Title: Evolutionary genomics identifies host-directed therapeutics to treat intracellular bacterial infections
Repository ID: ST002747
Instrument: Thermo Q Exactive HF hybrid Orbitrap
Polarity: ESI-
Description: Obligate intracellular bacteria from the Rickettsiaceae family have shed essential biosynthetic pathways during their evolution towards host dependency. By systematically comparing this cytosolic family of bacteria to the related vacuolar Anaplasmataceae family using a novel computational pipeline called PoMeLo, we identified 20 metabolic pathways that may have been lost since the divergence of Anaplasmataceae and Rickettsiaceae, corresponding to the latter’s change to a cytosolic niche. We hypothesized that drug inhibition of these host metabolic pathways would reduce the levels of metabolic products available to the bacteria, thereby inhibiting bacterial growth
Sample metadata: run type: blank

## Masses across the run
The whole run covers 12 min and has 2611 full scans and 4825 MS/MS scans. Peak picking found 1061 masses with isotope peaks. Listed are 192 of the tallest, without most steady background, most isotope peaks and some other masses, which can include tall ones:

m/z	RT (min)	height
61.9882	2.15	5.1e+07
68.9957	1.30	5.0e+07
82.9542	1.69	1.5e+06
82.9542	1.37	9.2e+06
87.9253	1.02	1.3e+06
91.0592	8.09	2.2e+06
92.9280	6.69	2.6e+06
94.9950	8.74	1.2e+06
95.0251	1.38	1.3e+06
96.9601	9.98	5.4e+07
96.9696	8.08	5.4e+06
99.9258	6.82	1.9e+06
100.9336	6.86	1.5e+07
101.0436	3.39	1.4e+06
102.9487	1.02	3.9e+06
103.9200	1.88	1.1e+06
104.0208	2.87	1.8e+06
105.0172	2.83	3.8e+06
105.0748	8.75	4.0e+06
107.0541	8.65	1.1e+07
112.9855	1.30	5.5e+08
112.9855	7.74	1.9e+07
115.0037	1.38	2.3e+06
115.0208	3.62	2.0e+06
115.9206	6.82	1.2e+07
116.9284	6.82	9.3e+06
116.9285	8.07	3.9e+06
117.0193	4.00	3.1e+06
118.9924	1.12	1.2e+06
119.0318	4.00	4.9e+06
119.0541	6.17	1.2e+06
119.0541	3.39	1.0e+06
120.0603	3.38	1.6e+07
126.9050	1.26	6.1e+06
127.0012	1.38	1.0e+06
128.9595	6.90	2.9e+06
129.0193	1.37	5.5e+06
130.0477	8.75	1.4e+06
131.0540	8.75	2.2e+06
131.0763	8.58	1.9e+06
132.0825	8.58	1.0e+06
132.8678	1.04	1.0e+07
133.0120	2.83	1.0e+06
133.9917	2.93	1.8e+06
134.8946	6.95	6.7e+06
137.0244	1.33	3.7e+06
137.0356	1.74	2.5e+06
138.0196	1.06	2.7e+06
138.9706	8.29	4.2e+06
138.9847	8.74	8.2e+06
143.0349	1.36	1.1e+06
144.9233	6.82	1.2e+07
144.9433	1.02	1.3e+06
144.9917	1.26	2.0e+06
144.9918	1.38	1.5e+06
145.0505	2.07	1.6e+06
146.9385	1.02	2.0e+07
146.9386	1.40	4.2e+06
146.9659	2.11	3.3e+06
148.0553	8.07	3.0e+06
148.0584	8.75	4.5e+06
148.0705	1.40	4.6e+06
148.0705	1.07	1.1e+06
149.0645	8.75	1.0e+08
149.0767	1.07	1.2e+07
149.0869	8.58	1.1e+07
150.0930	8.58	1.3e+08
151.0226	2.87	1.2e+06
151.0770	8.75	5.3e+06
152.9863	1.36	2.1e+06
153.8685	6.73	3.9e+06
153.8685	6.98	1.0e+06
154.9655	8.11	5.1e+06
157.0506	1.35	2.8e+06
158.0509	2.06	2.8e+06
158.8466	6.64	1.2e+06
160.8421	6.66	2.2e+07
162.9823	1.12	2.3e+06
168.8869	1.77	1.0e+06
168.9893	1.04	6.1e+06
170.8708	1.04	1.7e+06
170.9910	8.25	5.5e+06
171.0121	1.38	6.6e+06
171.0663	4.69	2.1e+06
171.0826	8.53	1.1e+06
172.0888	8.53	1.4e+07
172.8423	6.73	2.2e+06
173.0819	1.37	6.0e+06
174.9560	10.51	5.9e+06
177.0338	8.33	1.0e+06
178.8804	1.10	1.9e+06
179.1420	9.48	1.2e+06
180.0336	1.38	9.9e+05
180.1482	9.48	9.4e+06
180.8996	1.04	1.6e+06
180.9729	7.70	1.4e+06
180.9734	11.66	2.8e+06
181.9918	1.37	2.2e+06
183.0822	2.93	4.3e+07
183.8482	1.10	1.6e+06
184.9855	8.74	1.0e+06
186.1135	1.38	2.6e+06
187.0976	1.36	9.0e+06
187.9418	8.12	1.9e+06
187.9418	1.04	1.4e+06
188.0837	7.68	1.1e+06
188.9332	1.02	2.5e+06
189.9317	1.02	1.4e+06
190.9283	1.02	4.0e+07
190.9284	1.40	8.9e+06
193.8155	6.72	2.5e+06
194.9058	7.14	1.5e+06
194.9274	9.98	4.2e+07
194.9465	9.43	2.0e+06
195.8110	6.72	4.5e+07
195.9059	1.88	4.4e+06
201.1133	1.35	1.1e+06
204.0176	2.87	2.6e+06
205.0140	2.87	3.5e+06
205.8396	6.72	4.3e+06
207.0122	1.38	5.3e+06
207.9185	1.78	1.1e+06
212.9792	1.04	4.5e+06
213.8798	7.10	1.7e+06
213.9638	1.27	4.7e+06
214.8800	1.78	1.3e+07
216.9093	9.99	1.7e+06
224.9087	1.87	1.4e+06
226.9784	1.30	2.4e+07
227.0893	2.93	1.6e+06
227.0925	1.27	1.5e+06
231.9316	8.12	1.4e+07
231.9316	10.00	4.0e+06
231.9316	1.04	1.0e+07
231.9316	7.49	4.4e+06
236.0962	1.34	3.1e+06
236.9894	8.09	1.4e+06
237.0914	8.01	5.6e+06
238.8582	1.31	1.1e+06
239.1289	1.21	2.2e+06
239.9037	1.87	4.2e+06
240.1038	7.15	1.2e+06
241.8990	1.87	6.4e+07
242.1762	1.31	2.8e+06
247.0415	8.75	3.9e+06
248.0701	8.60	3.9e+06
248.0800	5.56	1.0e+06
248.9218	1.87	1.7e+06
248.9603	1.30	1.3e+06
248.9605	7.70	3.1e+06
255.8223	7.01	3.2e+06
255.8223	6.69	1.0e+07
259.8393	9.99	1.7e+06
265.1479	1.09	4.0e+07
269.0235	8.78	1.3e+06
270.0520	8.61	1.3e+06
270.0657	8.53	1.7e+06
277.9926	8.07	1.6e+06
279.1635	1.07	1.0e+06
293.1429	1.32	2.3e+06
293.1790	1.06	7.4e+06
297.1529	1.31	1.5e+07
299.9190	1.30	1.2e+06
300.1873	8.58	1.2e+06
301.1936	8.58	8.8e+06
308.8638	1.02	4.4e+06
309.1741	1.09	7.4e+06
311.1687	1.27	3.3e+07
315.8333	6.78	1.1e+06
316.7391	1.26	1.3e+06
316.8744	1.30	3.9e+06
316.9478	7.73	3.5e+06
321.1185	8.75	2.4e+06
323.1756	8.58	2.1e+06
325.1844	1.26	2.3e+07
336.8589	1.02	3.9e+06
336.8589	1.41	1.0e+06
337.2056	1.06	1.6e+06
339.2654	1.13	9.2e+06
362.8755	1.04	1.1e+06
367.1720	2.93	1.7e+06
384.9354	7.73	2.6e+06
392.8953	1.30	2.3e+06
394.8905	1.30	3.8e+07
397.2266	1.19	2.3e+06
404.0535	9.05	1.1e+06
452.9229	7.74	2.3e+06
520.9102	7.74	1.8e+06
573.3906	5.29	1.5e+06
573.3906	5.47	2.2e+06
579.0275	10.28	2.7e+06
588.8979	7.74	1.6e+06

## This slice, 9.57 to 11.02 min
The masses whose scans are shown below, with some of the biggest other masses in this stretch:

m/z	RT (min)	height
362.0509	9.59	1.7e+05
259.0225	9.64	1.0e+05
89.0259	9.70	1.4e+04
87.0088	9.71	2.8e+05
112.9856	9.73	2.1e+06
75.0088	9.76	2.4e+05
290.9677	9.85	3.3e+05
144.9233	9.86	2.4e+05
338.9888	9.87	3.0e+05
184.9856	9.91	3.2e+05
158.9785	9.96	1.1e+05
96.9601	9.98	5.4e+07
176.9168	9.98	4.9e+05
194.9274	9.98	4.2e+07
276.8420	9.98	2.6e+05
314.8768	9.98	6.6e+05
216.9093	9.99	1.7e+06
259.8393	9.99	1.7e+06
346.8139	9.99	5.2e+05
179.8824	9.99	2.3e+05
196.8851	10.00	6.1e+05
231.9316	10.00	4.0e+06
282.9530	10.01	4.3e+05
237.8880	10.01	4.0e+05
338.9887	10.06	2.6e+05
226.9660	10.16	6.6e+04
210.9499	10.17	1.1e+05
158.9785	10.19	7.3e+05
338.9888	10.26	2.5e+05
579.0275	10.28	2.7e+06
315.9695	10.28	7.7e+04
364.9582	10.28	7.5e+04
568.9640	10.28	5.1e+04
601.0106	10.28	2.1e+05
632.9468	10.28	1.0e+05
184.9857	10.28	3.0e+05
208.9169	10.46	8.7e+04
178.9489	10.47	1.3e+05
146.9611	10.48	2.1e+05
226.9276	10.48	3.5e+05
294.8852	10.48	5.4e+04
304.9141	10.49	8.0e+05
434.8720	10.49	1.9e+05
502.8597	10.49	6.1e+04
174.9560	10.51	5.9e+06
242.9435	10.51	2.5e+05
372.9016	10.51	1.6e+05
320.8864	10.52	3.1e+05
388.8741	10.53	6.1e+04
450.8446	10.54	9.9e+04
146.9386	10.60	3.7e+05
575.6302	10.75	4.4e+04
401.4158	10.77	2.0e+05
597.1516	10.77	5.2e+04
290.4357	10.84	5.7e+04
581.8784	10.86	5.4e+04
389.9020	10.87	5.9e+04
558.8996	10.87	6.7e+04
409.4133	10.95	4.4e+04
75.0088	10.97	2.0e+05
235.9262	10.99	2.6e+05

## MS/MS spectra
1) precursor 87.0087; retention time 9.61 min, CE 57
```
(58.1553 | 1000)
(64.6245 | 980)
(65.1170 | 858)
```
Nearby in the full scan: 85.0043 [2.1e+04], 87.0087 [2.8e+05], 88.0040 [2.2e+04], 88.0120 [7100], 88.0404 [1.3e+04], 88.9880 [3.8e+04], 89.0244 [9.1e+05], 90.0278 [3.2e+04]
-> Ion formula probably C3H3O3-. A better scan would help confirm this. Some main peaks are unassigned, so the spectrum may be mixed.

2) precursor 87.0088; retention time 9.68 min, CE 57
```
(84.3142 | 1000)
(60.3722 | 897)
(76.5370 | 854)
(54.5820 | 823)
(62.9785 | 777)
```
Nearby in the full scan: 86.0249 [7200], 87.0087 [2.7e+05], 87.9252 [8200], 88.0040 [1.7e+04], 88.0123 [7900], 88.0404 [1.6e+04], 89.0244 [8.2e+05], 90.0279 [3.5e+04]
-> Ion formula probably C3H3O3-. A better scan would help confirm this. Some main peaks are unassigned, so the spectrum may be mixed.

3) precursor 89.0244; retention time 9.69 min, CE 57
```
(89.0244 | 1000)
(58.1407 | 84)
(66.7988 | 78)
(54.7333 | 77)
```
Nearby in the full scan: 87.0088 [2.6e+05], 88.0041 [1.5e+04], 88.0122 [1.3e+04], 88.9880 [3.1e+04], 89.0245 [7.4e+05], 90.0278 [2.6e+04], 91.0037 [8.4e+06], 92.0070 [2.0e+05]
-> Composition C3H5O3-; not identified further. A better scan would help confirm this.

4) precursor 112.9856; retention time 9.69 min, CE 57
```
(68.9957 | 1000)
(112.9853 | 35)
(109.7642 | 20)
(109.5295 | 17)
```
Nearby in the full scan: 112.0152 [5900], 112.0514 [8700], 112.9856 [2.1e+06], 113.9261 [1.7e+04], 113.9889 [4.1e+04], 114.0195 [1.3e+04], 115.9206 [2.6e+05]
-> C2F3O2-; most likely C2HF3O2 as [M-H]-. No structure assigned. Estimated probability 0.91. Likely class: Carboxylic acids and derivatives. A better scan would help confirm this.
Annotated peaks:
m/z 68.9957 CF3- (CO2 lost)
m/z 112.9853 precursor
Candidates for C2HF3O2 [M-H]-, with the chance of each:
Trifluoroacetic acid, O=C(O)C(F)(F)F, p=0.48
2,2-difluoro-2-hydroxyacetyl fluoride, O=C(F)C(O)(F)F, p=0.09
3,3,4-trifluorodioxetane, FC1OOC1(F)F, p=0.04
none of these, p=0.39

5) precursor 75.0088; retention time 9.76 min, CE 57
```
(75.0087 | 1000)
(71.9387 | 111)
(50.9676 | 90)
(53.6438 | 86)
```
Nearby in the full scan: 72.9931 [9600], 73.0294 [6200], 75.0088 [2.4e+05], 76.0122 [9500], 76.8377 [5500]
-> Composition C2H3O3-; not identified further. Possibly formed in the source.

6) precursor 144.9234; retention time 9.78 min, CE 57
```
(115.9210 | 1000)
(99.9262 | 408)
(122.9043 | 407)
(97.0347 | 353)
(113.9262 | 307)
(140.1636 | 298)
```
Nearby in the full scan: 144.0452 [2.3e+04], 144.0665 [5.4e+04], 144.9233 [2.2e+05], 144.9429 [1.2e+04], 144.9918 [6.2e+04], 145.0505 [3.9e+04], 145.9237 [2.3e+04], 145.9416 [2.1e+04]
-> Likely inorganic or metal-containing ion. Estimated probability 0.65.

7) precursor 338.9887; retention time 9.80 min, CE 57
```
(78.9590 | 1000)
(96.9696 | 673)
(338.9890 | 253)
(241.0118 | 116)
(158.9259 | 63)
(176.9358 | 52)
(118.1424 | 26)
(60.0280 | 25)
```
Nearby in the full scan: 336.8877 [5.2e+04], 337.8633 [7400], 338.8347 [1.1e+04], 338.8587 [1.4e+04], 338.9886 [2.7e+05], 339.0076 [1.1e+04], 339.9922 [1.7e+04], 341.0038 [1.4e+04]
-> C6H13O12P2-; most likely C6H14O12P2 as [M-H]-. No structure assigned. Estimated probability 0.99. Likely class: Organooxygen compounds.
Annotated peaks:
m/z 78.9590 O3P-
m/z 96.9696 H2O4P-
m/z 241.0118 C6H10O8P- (H3PO4 lost)
m/z 338.9890 precursor

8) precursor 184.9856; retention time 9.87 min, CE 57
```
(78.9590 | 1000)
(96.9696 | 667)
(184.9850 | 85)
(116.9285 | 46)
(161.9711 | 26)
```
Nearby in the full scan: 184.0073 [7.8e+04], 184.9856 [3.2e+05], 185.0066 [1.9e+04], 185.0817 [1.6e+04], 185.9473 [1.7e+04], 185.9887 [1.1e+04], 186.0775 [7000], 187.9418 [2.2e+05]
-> C3H6O7P-; most likely C3H7O7P as [M-H]-. No structure assigned. Estimated probability 0.98.
Annotated peaks:
m/z 78.9590 O3P-
m/z 96.9696 H2O4P- (C3H4O3 lost)
m/z 184.9850 precursor
Candidates for C3H7O7P [M-H]-, with the chance of each:
2-phosphoglyceric acid, O=C(O)C(CO)OP(=O)(O)O, p=0.17
3-phosphoglyceric acid, O=C(O)C(O)COP(=O)(O)O, p=0.17
phosphono 2,3-dihydroxypropanoate, O=C(OP(=O)(O)O)C(O)CO, p=0.04
none of these, p=0.62

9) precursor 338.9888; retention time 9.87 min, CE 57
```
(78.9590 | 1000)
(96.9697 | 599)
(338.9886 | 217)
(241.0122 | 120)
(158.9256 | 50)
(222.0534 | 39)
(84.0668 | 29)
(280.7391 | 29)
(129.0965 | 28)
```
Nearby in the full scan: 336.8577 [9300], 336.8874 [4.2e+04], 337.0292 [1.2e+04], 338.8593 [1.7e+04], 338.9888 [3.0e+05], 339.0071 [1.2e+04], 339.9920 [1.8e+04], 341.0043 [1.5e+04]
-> C6H13O12P2-; most likely C6H14O12P2 as [M-H]-. No structure assigned. Estimated probability 0.97. Likely class: Organooxygen compounds.
Annotated peaks:
m/z 78.9590 O3P-
m/z 96.9697 H2O4P-
m/z 241.0122 C6H10O8P- (H3PO4 lost)
m/z 338.9886 precursor

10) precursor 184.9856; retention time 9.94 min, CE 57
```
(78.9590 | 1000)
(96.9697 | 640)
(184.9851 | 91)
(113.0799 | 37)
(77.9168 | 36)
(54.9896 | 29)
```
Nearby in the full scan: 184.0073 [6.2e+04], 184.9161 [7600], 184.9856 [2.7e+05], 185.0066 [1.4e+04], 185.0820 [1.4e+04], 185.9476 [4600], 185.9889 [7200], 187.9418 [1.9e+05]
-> Composition C3H6O7P-; not identified further. Estimated probability 1.00.
Annotated peaks:
m/z 78.9590 O3P-
m/z 96.9697 H2O4P- (C3H4O3 lost)
m/z 184.9851 precursor

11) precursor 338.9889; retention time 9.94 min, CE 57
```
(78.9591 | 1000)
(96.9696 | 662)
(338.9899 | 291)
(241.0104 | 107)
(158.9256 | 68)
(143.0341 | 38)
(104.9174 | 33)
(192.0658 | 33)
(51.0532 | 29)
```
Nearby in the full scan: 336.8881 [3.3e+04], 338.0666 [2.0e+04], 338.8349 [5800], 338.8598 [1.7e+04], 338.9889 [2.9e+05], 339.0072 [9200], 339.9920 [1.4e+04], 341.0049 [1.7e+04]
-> C6H13O12P2-; most likely C6H14O12P2 as [M-H]-. No structure assigned. Estimated probability 0.98.
Annotated peaks:
m/z 78.9591 O3P-
m/z 96.9696 H2O4P-
m/z 338.9899 precursor

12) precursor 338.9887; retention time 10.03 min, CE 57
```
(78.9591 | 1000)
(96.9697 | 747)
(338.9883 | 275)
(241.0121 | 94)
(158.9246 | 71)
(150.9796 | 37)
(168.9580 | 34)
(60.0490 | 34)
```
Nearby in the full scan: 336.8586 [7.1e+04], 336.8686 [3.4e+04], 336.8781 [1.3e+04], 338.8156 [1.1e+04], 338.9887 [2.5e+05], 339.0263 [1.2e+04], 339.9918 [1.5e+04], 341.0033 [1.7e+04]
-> C6H13O12P2-; most likely C6H14O12P2 as [M-H]-. No structure assigned. Estimated probability 0.99. Likely class: Organooxygen compounds.
Annotated peaks:
m/z 78.9591 O3P-
m/z 96.9697 H2O4P-
m/z 241.0121 C6H10O8P- (H3PO4 lost)
m/z 338.9883 precursor

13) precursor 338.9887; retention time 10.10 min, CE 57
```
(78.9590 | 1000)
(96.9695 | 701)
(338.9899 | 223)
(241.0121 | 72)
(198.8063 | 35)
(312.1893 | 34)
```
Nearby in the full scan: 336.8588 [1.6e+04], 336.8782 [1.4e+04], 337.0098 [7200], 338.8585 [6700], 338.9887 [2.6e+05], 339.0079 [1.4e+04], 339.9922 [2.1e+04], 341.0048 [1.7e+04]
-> C6H13O12P2-; most likely C6H14O12P2 as [M-H]-. No structure assigned. Estimated probability 0.98. Likely class: Organooxygen compounds.
Annotated peaks:
m/z 78.9590 O3P-
m/z 96.9695 H2O4P-
m/z 241.0121 C6H10O8P- (H3PO4 lost)
m/z 338.9899 precursor

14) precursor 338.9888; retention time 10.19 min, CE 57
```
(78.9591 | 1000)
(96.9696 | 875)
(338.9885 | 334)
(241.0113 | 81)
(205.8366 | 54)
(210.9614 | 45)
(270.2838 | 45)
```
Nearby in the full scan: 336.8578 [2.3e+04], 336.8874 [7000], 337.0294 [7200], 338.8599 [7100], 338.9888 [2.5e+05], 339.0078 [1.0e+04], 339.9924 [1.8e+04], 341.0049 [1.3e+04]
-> C6H13O12P2-; most likely C6H14O12P2 as [M-H]-. No structure assigned. Estimated probability 0.98. Likely class: Organooxygen compounds.
Annotated peaks:
m/z 78.9591 O3P-
m/z 96.9696 H2O4P-
m/z 241.0113 C6H10O8P- (H3PO4 lost)
m/z 338.9885 precursor

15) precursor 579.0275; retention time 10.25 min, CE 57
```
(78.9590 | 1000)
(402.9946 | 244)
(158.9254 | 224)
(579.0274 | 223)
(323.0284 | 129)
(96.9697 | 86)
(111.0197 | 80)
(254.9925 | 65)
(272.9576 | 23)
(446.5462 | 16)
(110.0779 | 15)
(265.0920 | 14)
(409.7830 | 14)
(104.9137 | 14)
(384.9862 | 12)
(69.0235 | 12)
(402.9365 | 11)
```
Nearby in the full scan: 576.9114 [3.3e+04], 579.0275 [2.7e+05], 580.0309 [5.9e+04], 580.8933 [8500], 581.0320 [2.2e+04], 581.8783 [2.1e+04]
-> Uridine 5'-diphosphoglucuronic acid, C15H22N2O18P2, [M-H]-, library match (level 2). SMILES O=C(O)C1OC(OP(=O)(O)OP(=O)(O)OCC2OC(n3ccc(=O)[nH]c3=O)C(O)C2O)C(O)C(O)C1O Isomers are not excluded. Belongs to Nucleosides, nucleotides, and analogues / Pyrimidine nucleotides.
Annotated peaks:
m/z 78.9590 O3P-
m/z 96.9697 H2O4P-
m/z 111.0197 C4H3N2O2-
m/z 323.0284 C9H12N2O9P-
m/z 402.9946 C9H13N2O12P2-
m/z 579.0274 precursor

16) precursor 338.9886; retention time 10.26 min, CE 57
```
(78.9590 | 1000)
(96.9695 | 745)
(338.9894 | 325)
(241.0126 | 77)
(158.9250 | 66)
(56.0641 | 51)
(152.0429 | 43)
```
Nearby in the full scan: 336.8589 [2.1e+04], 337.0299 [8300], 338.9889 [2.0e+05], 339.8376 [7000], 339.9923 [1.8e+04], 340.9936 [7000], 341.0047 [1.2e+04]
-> C6H13O12P2-; most likely C6H14O12P2 as [M-H]-. No structure assigned. Estimated probability 0.98.
Annotated peaks:
m/z 78.9590 O3P-
m/z 96.9695 H2O4P-
m/z 241.0126 C6H10O8P- (H3PO4 lost)
m/z 338.9894 precursor

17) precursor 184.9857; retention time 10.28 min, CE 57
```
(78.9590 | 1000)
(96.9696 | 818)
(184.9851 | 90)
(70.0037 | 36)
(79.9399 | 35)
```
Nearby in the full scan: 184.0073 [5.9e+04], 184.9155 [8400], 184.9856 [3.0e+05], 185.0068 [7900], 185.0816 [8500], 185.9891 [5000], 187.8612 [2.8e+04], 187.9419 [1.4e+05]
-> C3H6O7P-; most likely C3H7O7P as [M-H]-. No structure assigned. Estimated probability 0.96.
Annotated peaks:
m/z 78.9590 O3P-
m/z 96.9696 H2O4P- (C3H4O3 lost)
m/z 184.9851 precursor
Candidates for C3H7O7P [M-H]-, with the chance of each:
3-phosphoglyceric acid, O=C(O)C(O)COP(=O)(O)O, p=0.22
2-phosphoglyceric acid, O=C(O)C(CO)OP(=O)(O)O, p=0.12
none of these, p=0.66

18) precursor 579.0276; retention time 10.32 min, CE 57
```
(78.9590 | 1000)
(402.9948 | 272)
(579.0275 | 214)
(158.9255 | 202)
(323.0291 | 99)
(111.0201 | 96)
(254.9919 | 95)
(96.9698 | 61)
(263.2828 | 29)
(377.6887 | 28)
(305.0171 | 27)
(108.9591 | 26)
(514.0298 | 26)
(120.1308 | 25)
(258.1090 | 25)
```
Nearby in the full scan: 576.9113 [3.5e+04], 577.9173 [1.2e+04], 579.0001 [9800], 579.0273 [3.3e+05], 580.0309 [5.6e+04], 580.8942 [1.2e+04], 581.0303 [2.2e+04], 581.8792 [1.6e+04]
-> [M-H]-, C15H22N2O18P2, O=C(O)C1OC(OP(=O)(O)OP(=O)(O)OCC2OC(n3ccc(=O)[nH]c3=O)C(O)C2O)C(O)C(O)C1O, Uridine 5'-diphosphoglucuronic acid [level 2] Stereochemistry is not determined. Compound class: Pyrimidine nucleotides.
Annotated peaks:
m/z 78.9590 O3P-
m/z 96.9698 H2O4P-
m/z 111.0201 C4H3N2O2-
m/z 254.9919 C6H8O9P-
m/z 305.0171 C9H10N2O8P-
m/z 402.9948 C9H13N2O12P2-
m/z 579.0275 precursor

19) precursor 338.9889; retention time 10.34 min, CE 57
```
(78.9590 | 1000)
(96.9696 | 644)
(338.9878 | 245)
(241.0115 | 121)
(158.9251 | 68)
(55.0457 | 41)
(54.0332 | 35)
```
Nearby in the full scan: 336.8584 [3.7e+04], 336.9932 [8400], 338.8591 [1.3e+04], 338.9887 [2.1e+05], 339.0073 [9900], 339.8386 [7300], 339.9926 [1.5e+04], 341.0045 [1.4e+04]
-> C6H13O12P2-; most likely C6H14O12P2 as [M-H]-. No structure assigned. Estimated probability 0.98. Likely class: Organooxygen compounds.
Annotated peaks:
m/z 78.9590 O3P-
m/z 96.9696 H2O4P-
m/z 241.0115 C6H10O8P- (H3PO4 lost)
m/z 338.9878 precursor

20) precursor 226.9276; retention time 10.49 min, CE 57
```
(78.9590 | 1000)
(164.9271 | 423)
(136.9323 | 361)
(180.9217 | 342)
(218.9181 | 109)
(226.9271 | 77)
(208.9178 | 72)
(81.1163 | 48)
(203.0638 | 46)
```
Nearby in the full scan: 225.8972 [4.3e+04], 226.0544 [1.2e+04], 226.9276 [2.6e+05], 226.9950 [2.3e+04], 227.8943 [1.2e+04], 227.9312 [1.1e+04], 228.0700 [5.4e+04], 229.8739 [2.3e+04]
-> Likely inorganic or metal-containing ion. Estimated probability 0.80.

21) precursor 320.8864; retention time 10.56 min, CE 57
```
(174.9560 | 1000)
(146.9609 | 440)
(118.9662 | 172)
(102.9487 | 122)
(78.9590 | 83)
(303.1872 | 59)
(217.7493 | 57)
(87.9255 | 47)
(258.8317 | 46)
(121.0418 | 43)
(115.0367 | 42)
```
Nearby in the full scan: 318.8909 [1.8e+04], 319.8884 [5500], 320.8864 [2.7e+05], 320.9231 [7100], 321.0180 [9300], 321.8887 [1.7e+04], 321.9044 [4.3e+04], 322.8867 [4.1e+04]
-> Likely inorganic or metal-containing ion. Estimated probability 0.80.

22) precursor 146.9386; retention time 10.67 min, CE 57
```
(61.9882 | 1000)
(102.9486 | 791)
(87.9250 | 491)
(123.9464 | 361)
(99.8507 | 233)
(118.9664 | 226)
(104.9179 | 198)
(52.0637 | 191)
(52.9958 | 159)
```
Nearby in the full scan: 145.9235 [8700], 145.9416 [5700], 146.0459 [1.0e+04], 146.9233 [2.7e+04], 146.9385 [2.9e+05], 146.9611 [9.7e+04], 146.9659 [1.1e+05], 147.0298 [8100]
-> Likely inorganic or metal-containing ion. Estimated probability 0.80.

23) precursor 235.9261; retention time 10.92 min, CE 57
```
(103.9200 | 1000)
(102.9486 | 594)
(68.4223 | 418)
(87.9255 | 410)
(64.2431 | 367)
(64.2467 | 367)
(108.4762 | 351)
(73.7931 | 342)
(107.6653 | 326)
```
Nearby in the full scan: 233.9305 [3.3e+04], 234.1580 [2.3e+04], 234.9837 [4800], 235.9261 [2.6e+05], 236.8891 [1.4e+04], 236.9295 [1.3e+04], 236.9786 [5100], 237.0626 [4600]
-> Likely inorganic or metal-containing ion. Estimated probability 0.80.

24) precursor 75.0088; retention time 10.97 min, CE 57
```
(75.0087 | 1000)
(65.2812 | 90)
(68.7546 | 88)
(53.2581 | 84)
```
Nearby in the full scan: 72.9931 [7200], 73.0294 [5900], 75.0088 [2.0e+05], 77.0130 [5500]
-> Composition C2H3O3-; not identified further. A better scan would help confirm this.

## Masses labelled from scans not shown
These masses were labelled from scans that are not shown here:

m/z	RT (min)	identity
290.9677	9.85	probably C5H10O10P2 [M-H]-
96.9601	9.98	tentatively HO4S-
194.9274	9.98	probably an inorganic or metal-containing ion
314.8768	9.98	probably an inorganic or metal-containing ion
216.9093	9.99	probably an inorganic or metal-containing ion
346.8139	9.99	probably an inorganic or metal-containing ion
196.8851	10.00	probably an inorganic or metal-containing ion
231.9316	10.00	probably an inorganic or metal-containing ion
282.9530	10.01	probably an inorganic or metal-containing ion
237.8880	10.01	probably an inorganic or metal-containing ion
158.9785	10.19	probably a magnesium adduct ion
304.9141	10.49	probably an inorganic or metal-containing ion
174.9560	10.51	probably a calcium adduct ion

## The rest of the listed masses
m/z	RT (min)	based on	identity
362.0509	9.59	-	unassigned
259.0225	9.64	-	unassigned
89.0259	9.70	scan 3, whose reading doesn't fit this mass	unassigned
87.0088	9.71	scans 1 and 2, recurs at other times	tentatively C3H3O3- (the spectrum may be mixed) (perhaps background, or a peak's tail)
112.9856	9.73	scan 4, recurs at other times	probably C2HF3O2 [M-H]- (perhaps background, or a peak's tail)
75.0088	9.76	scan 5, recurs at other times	probably C2H3O3- (perhaps background, or a peak's tail)
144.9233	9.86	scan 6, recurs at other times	probably an inorganic or metal-containing ion (perhaps background, or a peak's tail)
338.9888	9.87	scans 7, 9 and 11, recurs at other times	probably C6H14O12P2 [M-H]- (perhaps background, or a peak's tail)
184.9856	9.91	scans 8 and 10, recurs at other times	probably C3H7O7P [M-H]- (perhaps background, or a peak's tail)
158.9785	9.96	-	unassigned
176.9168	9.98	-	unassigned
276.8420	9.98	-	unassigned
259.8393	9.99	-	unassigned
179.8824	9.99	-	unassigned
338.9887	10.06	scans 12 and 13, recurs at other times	probably C6H14O12P2 [M-H]- (perhaps background, or a peak's tail)
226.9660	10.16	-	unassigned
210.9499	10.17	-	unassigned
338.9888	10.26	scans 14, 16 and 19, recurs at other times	probably C6H14O12P2 [M-H]- (perhaps background, or a peak's tail)
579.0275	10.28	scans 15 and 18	putatively Uridine 5'-diphosphoglucuronic acid or an isomer, C15H22N2O18P2 [M-H]-
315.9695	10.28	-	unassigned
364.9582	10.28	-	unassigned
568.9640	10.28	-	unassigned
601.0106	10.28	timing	probably [M+Na-2H]- of the molecule that gives 579.0275 (putatively Uridine 5'-diphosphoglucuronic acid or an isomer)
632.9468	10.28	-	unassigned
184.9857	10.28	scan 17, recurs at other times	probably C3H7O7P [M-H]- (perhaps background, or a peak's tail)
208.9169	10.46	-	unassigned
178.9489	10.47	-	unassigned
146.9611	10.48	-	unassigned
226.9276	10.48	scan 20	probably an inorganic or metal-containing ion
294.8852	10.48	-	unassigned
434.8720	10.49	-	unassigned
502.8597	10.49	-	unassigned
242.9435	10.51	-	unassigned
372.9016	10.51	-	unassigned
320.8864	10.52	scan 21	probably an inorganic or metal-containing ion
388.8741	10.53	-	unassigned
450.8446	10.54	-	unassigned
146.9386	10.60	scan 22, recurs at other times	probably an inorganic or metal-containing ion (perhaps background, or a peak's tail)
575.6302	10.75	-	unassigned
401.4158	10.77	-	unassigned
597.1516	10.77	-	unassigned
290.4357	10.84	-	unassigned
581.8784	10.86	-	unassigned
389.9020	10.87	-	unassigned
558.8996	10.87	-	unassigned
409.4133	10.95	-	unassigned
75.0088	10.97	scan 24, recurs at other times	probably C2H3O3- (perhaps background, or a peak's tail)
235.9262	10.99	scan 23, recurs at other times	probably an inorganic or metal-containing ion (perhaps background, or a peak's tail)

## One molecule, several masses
- At 10.28 min, 2 masses probably come from one molecule, putatively Uridine 5'-diphosphoglucuronic acid or an isomer (C15H22N2O18P2): 579.0275 [M-H]- and 601.0106 [M+Na-2H]-.